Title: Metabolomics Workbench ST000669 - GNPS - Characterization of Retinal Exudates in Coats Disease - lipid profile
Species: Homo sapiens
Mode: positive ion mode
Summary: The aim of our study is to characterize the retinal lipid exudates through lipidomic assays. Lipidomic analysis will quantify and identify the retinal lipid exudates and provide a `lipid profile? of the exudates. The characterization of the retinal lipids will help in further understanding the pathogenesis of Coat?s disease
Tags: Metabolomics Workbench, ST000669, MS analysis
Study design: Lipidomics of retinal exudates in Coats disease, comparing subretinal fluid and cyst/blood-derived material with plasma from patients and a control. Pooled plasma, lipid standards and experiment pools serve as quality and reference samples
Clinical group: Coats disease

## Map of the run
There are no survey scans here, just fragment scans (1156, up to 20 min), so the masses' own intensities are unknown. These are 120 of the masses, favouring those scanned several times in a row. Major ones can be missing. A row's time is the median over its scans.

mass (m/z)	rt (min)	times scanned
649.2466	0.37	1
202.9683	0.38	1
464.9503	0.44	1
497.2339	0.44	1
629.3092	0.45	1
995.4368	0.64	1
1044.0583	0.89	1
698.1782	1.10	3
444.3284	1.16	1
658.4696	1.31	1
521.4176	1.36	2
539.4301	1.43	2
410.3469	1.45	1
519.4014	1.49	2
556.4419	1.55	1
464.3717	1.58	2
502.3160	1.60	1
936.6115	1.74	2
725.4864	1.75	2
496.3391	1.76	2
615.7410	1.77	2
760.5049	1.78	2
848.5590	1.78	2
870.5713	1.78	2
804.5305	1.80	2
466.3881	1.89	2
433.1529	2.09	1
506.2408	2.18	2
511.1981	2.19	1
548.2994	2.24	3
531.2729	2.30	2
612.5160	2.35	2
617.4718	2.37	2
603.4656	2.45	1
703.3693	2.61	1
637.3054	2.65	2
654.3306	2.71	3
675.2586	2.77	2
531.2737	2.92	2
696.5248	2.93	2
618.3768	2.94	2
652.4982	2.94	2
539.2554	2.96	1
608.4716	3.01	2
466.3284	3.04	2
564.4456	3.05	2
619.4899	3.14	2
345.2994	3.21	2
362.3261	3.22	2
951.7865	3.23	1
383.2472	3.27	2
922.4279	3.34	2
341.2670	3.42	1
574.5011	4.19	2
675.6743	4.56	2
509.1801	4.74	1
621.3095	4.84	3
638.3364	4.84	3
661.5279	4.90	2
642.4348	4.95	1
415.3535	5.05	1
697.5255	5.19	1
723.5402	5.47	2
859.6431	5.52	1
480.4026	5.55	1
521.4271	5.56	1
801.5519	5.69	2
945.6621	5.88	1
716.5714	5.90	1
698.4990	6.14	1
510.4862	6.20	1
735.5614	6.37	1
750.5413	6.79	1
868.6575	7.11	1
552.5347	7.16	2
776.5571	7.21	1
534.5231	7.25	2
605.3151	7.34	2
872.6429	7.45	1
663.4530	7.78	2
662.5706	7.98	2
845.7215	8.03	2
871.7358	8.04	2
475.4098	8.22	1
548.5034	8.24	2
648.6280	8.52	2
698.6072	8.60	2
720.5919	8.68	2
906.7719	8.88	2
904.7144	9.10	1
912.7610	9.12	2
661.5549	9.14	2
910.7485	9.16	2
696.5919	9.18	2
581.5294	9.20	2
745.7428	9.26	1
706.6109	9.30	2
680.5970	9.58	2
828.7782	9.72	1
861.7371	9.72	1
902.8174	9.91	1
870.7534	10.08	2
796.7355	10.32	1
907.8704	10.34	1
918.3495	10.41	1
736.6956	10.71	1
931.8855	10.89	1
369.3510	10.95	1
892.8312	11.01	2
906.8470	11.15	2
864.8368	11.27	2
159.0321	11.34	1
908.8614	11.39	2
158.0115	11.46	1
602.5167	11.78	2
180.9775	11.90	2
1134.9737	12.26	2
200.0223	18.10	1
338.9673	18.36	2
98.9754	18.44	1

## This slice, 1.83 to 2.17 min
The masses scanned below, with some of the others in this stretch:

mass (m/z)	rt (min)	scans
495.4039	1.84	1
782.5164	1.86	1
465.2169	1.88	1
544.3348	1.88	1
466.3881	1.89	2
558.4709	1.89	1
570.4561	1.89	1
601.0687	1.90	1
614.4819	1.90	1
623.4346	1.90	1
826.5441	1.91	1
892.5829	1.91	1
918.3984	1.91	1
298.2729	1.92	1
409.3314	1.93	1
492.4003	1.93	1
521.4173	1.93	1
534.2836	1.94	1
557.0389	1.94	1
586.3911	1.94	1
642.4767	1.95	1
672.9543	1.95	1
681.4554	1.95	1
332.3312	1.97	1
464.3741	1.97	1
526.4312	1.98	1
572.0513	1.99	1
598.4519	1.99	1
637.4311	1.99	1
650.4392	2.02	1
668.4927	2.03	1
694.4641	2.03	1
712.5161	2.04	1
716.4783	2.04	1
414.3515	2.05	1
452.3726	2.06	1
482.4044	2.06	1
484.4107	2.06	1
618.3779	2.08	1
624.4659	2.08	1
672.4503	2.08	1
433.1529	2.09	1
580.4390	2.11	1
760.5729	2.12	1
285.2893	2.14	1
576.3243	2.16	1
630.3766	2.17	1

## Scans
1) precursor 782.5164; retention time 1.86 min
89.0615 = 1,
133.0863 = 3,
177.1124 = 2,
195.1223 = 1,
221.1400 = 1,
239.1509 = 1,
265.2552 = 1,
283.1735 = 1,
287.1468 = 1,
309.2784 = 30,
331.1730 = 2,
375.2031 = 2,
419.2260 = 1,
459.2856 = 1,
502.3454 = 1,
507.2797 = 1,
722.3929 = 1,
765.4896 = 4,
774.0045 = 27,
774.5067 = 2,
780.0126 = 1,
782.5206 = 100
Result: Precursor loses NH3 to 765.4896. Low-mass fragments fit 133.0863 C6H13O3+. Formula: undetermined. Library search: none.

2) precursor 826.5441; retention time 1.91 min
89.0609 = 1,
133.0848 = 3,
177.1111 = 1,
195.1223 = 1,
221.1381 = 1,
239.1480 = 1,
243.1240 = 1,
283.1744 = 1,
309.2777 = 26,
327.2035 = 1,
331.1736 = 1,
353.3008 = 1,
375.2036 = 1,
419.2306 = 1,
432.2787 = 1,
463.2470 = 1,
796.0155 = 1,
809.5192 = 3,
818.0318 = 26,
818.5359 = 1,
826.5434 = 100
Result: Ion formula probably C41H81NO13P+. This spectrum alone may not be enough to confirm it.
Annotated peaks: 133.0848 = C6H13O3+; 177.1111 = C8H17O4+; 309.2777 = C20H37O2+; 809.5192 = C41H78O13P+ (loss of NH3); 826.5434 = precursor

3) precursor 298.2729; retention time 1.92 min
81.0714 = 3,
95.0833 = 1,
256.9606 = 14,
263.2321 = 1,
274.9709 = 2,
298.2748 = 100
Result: The ion is C18H36NO2+.

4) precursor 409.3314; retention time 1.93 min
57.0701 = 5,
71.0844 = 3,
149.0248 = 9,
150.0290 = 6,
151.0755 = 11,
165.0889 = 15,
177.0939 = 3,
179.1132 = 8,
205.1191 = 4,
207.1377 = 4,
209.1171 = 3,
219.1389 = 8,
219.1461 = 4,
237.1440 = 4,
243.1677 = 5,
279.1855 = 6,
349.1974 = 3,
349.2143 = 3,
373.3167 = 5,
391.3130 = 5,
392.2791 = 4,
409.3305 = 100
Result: Low-mass fragments fit 150.0290 C6H4N3O2+, 57.0701 C4H9+. Formula: undetermined. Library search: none.

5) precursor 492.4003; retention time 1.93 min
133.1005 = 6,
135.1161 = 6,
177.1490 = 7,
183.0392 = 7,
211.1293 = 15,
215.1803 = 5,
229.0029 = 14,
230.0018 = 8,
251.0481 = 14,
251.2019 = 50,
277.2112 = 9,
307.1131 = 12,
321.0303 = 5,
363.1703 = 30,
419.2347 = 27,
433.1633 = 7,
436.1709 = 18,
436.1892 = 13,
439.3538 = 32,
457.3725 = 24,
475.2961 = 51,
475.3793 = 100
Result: Low-mass fragments fit 135.1161 C10H15+, 133.1005 C10H13+. Formula: undetermined. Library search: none.

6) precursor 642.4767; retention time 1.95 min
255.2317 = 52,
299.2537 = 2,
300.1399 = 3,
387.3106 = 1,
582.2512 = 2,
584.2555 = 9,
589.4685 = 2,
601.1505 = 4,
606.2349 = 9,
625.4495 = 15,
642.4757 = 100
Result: Ion formula probably C32H68NO11+. This spectrum alone may not be enough to confirm it.
Annotated peaks: 255.2317 = C16H31O2+; 625.4495 = C32H65O11+ (loss of NH3); 642.4757 = precursor

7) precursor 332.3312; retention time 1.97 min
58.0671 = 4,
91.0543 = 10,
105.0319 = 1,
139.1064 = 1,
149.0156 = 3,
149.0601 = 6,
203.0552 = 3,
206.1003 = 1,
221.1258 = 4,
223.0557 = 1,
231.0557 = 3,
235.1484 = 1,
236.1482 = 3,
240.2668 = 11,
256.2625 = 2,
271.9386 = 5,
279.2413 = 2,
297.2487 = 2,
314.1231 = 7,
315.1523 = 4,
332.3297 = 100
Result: The ion is C23H42N+.

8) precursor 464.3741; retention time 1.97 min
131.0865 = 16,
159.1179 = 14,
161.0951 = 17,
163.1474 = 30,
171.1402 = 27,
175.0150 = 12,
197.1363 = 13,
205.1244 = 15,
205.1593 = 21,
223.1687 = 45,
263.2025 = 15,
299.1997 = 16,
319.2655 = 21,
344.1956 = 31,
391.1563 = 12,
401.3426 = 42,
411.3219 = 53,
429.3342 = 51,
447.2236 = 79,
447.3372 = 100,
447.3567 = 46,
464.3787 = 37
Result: Ion formula probably C28H50NO4+.

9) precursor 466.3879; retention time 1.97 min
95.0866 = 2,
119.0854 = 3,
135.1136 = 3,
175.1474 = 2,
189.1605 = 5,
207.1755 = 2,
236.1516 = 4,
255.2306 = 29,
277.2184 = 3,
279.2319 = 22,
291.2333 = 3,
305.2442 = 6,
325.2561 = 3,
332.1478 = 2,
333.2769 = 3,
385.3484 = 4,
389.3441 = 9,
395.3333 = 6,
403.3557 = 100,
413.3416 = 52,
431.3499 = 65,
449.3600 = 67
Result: The ion is C28H52NO4+.
Annotated peaks: 255.2306 = C16H31O2+; 279.2319 = C18H31O2+; 395.3333 = C28H43O+; 403.3557 = C27H47O2+ (loss of CH5NO2); 413.3416 = C28H45O2+ (loss of 2 H2O + NH3); 431.3499 = C28H47O3+ (loss of H2O + NH3); 449.3600 = C28H49O4+ (loss of NH3)

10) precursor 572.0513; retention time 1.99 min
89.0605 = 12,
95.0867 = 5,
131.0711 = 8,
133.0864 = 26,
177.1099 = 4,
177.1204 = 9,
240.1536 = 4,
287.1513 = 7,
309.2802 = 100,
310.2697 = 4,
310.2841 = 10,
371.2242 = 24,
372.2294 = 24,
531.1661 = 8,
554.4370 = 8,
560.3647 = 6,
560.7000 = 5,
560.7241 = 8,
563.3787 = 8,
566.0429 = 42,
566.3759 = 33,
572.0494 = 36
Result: Low-mass fragments fit 133.0864 C6H13O3+, 131.0711 C6H11O3+, 89.0605 C4H9O2+. Possible markers: 133.0864 (polyethylene glycol unit). Formula: undetermined. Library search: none.

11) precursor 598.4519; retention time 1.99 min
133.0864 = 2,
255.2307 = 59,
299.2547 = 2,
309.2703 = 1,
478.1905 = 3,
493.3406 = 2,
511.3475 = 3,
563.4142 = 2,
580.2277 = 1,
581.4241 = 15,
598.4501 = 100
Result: [M+NH4]+ of C30H60O10; probably CCCCCCCCCCCCCC(=O)OCCOCCOCCOCCOCCOCCOCCOCCO or a near isomer. Class: Fatty Acyls.
Annotated peaks: 255.2307 = C16H31O2+; 511.3475 = C25H51O10+ (loss of C5H13N); 581.4241 = C30H61O10+ (loss of NH3); 598.4501 = precursor

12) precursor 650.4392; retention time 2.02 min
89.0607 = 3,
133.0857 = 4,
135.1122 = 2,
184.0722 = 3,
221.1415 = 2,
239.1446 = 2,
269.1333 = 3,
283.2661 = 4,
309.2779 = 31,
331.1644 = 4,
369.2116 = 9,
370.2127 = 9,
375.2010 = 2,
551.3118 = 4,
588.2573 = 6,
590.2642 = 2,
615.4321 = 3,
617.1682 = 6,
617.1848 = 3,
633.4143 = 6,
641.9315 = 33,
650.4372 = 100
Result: Precursor loses NH3 to 633.4143. Low-mass fragments fit 135.1122 C5H15N2O2+, 89.0607 C4H9O2+. Formula: undetermined. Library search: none.

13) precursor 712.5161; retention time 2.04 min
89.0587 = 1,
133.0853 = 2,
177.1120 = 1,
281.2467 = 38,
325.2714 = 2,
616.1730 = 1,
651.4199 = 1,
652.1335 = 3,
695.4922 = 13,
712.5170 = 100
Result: Ion C36H74NO12+, likely [M+NH4]+ of C36H70O12; structure open. Class: Fatty Acyls.
Annotated peaks: 133.0853 = C6H13O3+; 281.2467 = C18H33O2+; 695.4922 = C36H71O12+ (loss of NH3); 712.5170 = precursor
Possible structures for C36H70O12 [M+NH4]+ (probability): CCCCCCC(O)CC=CCCCCCCCC(=O)OCCOCCOCCOCCOCCOCCOCCOCCOCCO (in silico), p=0.07; CCCCCCC=CCCCCCCCC(=O)OCCOCCOCCOCCOCCOCCOCCOCCOCCOCCO (in silico), p=0.03; other, p=0.90

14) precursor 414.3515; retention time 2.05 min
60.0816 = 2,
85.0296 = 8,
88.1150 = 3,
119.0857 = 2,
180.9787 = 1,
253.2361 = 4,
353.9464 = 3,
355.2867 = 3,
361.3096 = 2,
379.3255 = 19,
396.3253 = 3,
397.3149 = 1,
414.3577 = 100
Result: Low-mass fragments fit 119.0857 C9H11+, 60.0816 C3H10N+. Formula: undetermined. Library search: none.

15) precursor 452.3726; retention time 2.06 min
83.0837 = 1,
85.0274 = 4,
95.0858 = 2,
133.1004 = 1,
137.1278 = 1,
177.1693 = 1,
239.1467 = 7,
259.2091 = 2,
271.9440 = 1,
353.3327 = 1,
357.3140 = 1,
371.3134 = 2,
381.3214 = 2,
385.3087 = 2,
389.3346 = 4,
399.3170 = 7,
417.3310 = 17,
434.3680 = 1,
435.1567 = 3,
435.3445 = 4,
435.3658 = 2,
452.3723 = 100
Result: Ion formula probably C27H50NO4+.

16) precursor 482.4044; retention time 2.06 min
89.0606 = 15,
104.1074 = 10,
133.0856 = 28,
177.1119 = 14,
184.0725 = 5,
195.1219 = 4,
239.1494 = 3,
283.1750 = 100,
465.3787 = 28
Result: Ion C25H56NO7+, likely [M+NH4]+ of C25H52O7; structure open. Class: Organooxygen compounds.
Annotated peaks: 283.1750 = C12H27O7+; 465.3787 = C25H53O7+ (loss of NH3)
Possible structures for C25H52O7 [M+NH4]+ (probability): CCCCCCCCCCCCCOCCOCCOCCOCCOCCOCCO, p=0.22; CCCCCCCCCCCC(C)OCCOCCOCCOCCOCCOCCO (in silico), p=0.10; other, p=0.68

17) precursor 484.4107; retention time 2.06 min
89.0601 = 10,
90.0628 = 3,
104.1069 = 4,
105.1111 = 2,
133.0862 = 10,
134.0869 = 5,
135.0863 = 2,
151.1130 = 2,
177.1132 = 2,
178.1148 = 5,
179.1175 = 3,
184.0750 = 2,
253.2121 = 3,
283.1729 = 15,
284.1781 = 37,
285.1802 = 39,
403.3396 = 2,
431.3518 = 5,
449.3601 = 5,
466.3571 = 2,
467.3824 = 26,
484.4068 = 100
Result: Ion formula probably C25H56NO7+. What was isolated is the M+2 isotope of that ion.

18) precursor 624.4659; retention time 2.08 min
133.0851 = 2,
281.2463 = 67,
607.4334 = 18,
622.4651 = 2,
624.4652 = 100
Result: Ion C32H66NO10+, likely [M+NH4]+ of C32H62O10; structure open. Class: Fatty Acyls.
Annotated peaks: 281.2463 = C18H33O2+; 624.4652 = precursor
Possible structures for C32H62O10 [M+NH4]+ (probability): CCCCCCC=CCCCCCCCC(=O)OCCOCCOCCOCCOCCOCCOCCOCCO (in silico), p=0.18; other, p=0.82

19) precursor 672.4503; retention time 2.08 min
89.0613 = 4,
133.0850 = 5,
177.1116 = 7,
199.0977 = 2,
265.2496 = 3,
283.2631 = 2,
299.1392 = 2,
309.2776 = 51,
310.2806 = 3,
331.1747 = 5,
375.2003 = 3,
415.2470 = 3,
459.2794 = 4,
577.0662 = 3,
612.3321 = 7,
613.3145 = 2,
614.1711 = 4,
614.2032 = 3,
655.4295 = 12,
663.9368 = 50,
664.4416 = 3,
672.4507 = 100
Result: Ion formula probably C32H66NO13+. This spectrum alone may not be enough to confirm it.
Annotated peaks: 133.0850 = C6H13O3+; 177.1116 = C8H17O4+; 199.0977 = C10H15O4+; 309.2776 = C20H37O2+; 331.1747 = C16H27O7+; 459.2794 = C20H43O11+; 655.4295 = C32H63O13+ (loss of NH3); 672.4507 = precursor

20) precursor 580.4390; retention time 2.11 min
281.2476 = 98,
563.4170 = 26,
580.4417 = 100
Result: Formula candidates: C30H62NO9+ 0.26. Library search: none.

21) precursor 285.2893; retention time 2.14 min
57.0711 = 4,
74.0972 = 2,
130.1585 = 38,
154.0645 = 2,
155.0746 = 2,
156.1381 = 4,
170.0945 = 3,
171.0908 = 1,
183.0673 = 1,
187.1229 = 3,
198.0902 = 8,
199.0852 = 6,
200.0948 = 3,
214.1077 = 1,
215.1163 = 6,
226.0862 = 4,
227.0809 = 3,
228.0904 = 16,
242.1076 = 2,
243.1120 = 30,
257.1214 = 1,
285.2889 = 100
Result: Ion formula probably C17H37N2O+.

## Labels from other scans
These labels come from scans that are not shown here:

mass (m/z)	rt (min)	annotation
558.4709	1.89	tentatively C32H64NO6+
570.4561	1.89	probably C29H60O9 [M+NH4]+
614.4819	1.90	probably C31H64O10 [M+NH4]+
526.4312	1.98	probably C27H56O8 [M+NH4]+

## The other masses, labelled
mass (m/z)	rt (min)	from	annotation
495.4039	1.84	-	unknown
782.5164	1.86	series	likely a PEG-type polymer or detergent, one of a series with steps of C2H4O
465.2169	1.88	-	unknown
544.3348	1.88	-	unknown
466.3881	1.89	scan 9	C28H52NO4+
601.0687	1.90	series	likely a PEG-type polymer or detergent, one of a series with steps of C2H4O
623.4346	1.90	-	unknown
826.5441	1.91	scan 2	tentatively C41H81NO13P+, in a PEG-type series, so probably a contaminant
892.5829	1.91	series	likely a PEG-type polymer or detergent, one of a series with steps of C2H4O
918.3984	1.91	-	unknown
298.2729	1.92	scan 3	probably C18H36NO2+
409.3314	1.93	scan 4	unknown
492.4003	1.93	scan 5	unknown
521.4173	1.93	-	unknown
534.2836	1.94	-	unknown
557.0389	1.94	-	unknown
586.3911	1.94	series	likely a PEG-type polymer or detergent, one of a series with steps of C2H4O
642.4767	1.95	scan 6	tentatively C32H68NO11+
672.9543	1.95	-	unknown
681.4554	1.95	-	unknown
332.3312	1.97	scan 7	probably C23H42N+
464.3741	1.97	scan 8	tentatively C28H50NO4+
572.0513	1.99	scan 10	unknown
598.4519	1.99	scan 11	likely CCCCCCCCCCCCCC(=O)OCCOCCOCCOCCOCCOCCOCCOCCO or an isomer, C30H60O10 [M+NH4]+, usually a lab contaminant
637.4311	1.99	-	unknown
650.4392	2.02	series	likely a PEG-type polymer or detergent, one of a series with steps of C2H4O
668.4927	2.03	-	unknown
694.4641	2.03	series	likely a PEG-type polymer or detergent, one of a series with steps of C2H4O
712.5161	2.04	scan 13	probably C36H70O12 [M+NH4]+
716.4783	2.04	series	likely a PEG-type polymer or detergent, one of a series with steps of C2H4O
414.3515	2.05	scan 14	unknown
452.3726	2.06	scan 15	tentatively C27H50NO4+
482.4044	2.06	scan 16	probably C25H52O7 [M+NH4]+
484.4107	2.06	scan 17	perhaps an isotope peak of C25H56NO7+
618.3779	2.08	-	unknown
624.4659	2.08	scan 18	probably C32H62O10 [M+NH4]+
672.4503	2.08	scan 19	tentatively C32H66NO13+, in a PEG-type series, so probably a contaminant
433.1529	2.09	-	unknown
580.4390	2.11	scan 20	unknown
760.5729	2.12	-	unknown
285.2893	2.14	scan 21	tentatively C17H37N2O+
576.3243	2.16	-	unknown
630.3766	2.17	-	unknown